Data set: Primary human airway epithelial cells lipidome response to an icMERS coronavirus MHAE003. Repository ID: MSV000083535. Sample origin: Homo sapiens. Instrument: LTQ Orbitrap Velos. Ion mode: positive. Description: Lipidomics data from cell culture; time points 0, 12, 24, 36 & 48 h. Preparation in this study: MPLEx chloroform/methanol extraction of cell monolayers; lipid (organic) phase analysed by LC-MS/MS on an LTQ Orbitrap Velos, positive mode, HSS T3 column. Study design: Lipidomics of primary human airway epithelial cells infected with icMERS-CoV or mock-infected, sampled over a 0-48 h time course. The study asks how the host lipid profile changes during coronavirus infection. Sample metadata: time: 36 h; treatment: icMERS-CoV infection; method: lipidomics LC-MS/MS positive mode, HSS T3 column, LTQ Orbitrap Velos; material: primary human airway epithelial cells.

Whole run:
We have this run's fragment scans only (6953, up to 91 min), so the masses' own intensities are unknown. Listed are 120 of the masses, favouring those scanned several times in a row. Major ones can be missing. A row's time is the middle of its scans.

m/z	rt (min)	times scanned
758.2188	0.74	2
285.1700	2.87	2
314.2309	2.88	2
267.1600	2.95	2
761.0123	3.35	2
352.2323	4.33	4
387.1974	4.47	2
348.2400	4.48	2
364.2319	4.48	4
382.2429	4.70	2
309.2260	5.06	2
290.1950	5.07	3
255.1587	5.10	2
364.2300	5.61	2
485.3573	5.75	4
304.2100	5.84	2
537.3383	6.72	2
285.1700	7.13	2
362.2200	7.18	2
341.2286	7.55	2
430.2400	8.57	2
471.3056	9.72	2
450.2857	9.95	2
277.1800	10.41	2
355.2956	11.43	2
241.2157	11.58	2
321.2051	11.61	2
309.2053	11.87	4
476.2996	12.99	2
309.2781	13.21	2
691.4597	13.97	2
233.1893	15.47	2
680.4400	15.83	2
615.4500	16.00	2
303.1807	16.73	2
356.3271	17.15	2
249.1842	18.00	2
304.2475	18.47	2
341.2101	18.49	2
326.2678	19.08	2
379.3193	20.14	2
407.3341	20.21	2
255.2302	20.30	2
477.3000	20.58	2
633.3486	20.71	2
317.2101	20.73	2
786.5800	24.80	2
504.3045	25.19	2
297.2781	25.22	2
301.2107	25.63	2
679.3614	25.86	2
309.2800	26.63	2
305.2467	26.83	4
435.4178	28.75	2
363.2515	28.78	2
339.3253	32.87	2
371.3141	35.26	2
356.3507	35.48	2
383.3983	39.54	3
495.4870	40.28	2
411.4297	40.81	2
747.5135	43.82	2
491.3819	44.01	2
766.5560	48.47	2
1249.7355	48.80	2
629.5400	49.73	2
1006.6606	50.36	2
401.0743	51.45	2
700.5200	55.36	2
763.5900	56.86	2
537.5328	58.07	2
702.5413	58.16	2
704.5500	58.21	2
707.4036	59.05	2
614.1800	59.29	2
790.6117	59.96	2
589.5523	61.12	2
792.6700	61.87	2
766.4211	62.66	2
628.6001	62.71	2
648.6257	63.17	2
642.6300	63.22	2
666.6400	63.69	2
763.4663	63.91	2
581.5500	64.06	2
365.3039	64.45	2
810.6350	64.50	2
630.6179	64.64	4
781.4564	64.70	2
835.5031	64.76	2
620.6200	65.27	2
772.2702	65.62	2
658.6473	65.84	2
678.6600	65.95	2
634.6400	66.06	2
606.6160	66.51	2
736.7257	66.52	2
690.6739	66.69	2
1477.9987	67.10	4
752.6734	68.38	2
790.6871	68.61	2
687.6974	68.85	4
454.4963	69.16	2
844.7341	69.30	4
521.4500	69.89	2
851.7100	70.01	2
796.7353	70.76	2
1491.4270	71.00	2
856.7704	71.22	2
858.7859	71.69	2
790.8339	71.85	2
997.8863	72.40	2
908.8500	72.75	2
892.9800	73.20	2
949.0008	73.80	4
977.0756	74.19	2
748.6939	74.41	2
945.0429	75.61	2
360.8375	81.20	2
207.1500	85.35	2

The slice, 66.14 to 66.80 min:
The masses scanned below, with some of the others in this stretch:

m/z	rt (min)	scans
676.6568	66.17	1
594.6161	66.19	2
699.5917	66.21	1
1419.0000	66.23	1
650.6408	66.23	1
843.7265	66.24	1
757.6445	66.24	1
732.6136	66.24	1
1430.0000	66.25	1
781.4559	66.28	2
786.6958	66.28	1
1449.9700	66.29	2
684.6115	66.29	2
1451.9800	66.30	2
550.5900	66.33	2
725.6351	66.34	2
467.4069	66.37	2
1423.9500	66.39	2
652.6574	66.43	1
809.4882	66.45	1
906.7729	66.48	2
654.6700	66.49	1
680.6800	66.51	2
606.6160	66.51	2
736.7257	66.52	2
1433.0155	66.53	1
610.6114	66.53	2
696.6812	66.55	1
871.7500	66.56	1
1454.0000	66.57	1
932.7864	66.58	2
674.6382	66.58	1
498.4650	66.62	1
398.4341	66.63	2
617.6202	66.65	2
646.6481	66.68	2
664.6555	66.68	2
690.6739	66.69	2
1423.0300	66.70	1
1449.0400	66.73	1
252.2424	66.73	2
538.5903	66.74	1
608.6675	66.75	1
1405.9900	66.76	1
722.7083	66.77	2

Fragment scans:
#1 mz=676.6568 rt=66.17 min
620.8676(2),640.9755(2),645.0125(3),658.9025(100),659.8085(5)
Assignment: Ion formula probably C44H86NO3+. This scan alone may not settle the call. Much of the strong signal is not assigned to this ion.

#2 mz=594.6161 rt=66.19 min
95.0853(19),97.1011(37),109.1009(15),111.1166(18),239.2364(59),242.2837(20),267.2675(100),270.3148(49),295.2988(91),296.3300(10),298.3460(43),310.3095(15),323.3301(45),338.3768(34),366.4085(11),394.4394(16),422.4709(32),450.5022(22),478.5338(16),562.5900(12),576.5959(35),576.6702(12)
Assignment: Likely formula C39H79NO2 ([M+H]+, ion C39H80NO2+). This scan alone may not settle the call.
Peaks:
- 95.0853 C7H11+
- 97.1011 C7H13+
- 109.1009 C8H13+
- 111.1166 C8H15+
- 239.2364 C16H31O+
- 242.2837 C16H36N+
- 267.2675 C18H35O+
- 270.3148 C18H40N+
- 295.2988 C20H39O+
- 296.3300 C20H42N+
- 298.3460 C20H44N+
- 310.3095 C20H40NO+
- 323.3301 C22H43O+
- 338.3768 C23H48N+
- 366.4085 C25H52N+
- 394.4394 C27H56N+
- 422.4709 C29H60N+
- 450.5022 C31H64N+
- 478.5338 C33H68N+
- 562.5900 C38H76NO+

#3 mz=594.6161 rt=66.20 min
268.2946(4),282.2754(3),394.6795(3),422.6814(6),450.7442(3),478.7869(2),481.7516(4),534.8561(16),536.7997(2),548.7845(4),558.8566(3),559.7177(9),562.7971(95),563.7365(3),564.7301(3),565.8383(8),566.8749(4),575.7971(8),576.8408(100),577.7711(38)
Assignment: Reads as inorganic or metal-containing ion.

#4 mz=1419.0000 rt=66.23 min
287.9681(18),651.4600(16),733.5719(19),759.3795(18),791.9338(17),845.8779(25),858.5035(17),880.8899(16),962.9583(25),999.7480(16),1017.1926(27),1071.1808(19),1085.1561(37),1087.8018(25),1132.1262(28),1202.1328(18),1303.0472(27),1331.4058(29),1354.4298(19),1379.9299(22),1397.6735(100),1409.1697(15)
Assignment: Ion formula probably C77H146NO17P2+. Much of the strong signal is not assigned to this ion.

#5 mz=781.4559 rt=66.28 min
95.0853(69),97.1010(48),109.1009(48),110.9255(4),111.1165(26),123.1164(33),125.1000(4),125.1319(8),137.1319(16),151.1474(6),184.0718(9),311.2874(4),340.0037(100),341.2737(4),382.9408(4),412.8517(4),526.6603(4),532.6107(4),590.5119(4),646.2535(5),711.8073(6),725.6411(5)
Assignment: Fragments with one fitting formula: 151.1474 C11H19+, 137.1319 C10H17+, 125.1319 C9H17+, 123.1164 C9H15+, 111.1165 C8H15+, 109.1009 C8H13+, 97.1010 C7H13+, 95.0853 C7H11+.

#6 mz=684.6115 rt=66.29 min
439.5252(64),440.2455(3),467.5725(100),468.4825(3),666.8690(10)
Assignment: The ion is C41H82NO6+. This scan alone may not settle the call.

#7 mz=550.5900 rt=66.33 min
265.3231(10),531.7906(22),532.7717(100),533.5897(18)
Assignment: The ion is C37H76NO+. This scan alone may not settle the call.

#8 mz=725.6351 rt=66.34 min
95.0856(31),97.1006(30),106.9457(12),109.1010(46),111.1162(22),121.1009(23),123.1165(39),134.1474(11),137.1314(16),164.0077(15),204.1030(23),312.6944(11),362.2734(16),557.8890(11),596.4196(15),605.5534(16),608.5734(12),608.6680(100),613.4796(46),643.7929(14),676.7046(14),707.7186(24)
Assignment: Fragments with one fitting formula: 123.1165 C9H15+, 121.1009 C9H13+, 111.1162 C8H15+, 109.1010 C8H13+, 97.1006 C7H13+, 95.0856 C7H11+.

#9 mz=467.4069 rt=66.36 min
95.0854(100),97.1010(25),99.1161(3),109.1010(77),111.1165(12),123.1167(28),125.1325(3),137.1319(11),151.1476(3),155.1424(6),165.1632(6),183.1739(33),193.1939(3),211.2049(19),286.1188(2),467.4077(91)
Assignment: Ion formula probably C29H55O4+.
Peaks:
- 95.0854 C7H11+
- 97.1010 C7H13+
- 109.1010 C8H13+
- 111.1165 C8H15+
- 123.1167 C9H15+
- 137.1319 C10H17+
- 155.1424 C10H19O+
- 165.1632 C12H21+
- 183.1739 C12H23O+
- 211.2049 C14H27O+
- 467.4077 C29H55O4+ precursor

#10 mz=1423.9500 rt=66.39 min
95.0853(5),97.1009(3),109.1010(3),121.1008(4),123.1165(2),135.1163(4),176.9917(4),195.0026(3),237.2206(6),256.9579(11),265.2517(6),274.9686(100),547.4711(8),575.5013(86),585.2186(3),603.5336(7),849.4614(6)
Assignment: A weak lead: CL 68:4, C77H142O17P2, [M+Na]+.
Peaks:
- 95.0853 C7H11+
- 135.1163 C10H15+
- 237.2206 C16H29O+
- 256.9579 C3H8NaO8P2+
- 265.2517 C18H33O+
- 274.9686 C3H10NaO9P2+

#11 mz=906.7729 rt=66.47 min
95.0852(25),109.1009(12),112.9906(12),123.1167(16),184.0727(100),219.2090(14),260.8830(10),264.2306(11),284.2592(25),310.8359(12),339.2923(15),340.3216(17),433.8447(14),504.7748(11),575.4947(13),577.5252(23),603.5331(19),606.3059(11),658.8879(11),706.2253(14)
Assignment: Reads as siloxane background ion. This scan alone may not settle the call.

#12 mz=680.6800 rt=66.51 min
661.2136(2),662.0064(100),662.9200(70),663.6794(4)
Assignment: Ion formula probably C44H88NO3+. The selected precursor is its M+2 isotope peak.

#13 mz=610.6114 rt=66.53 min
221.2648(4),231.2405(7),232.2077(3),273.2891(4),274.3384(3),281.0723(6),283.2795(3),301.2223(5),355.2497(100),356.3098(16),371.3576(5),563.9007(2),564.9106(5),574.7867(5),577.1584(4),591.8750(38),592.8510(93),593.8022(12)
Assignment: The ion is C39H80NO3+. This scan alone may not settle the call.

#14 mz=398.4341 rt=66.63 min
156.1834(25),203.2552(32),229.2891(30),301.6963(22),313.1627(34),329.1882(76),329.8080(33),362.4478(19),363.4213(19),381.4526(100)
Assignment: The ion is C26H56NO+. This scan alone may not settle the call. Much of the strong signal is not assigned to this ion.

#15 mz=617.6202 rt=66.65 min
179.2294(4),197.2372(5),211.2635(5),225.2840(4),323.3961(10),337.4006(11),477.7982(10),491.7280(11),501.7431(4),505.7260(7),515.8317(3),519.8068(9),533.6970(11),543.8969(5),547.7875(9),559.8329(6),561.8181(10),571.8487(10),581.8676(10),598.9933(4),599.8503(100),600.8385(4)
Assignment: Reads as inorganic or metal-containing ion.

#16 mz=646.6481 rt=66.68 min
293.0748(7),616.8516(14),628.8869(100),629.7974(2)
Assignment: Ion formula probably C43H84NO2+. This scan alone may not settle the call. Much of the strong signal is not assigned to this ion.

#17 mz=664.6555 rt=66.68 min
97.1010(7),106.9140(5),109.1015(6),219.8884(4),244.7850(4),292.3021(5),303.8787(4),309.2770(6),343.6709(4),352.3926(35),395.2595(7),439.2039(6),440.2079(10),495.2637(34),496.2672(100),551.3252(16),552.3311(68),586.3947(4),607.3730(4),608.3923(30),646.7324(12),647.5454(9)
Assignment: Ion formula probably C43H86NO3+.

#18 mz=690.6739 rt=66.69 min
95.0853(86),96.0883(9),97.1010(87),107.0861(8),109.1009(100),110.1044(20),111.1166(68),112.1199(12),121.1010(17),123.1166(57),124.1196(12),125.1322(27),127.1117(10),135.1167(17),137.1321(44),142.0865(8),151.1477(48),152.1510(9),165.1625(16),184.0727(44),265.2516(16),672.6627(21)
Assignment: Neutral losses: H2O to 672.6627. Formula candidates: C45H88NO3+, score 0.89. The first would be C45H87NO3 as [M+H]+. Under C45H88NO3+: fragments: 672.6627 C45H86NO2+, 265.2516 C18H33O+, 165.1625 C12H21+, 151.1477 C11H19+, 142.0865 C7H12NO2+, 137.1321 C10H17+, 135.1167 C10H15+, 127.1117 C8H15O+, 125.1322 C9H17+, 123.1166 C9H15+, 121.1010 C9H13+, 111.1166 C8H15+, 109.1009 C8H13+, 107.0861 C8H11+, 97.1010 C7H13+, 95.0853 C7H11+.

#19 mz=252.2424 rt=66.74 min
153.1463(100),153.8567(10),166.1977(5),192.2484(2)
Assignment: The ion is C15H30N3+. This scan alone may not settle the call. Much of the strong signal is not assigned to this ion.

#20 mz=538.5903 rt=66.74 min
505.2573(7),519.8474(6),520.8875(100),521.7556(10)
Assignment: Ion formula probably C36H76NO+.

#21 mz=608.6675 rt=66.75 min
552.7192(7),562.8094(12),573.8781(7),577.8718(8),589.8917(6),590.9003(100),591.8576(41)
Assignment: Ion formula probably C41H86NO+.

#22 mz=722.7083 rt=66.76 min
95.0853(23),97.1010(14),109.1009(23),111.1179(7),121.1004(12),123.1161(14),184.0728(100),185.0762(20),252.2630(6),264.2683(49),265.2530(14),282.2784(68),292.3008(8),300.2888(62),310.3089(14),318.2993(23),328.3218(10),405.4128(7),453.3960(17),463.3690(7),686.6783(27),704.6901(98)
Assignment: Fragments with one fitting formula: 123.1161 C9H15+, 121.1004 C9H13+, 109.1009 C8H13+, 97.1010 C7H13+, 95.0853 C7H11+.

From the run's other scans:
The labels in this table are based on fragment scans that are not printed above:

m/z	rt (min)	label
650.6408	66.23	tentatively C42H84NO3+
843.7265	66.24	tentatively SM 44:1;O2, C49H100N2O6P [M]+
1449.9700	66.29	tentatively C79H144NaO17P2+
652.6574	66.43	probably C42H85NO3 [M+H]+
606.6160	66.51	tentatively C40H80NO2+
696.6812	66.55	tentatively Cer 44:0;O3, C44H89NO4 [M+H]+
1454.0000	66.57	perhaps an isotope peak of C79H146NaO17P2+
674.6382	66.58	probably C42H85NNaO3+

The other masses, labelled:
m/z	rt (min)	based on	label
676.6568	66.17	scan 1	tentatively C44H86NO3+ (the spectrum may be mixed)
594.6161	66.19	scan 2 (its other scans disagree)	probably C39H79NO2 [M+H]+
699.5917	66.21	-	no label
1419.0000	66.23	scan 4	tentatively C77H146NO17P2+ (the spectrum may be mixed)
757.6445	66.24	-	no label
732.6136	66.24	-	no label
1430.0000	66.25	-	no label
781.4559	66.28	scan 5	no label
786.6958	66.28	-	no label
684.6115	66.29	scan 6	probably C41H82NO6+
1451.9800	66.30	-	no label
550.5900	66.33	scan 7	probably C37H76NO+
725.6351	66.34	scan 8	no label
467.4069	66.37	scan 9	tentatively C29H55O4+
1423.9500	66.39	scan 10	tentatively CL 68:4, C77H142O17P2 [M+Na]+
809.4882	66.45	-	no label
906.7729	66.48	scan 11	probably a siloxane background ion
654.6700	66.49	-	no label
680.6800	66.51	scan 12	perhaps an isotope peak of C44H88NO3+
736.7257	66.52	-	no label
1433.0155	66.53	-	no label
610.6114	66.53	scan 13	probably C39H80NO3+
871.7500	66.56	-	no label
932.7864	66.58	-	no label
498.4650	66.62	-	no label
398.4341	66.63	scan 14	probably C26H56NO+ (the spectrum may be mixed)
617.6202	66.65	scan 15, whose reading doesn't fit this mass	no label
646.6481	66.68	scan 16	tentatively C43H84NO2+ (the spectrum may be mixed)
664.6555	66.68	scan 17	tentatively C43H86NO3+
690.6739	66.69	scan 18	no label
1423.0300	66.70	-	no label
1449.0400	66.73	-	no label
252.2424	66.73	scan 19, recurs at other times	probably C15H30N3+ (the spectrum may be mixed) (perhaps background, or a peak's tail)
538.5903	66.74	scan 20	tentatively C36H76NO+
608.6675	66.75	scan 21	tentatively C41H86NO+
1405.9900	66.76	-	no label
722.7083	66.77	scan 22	no label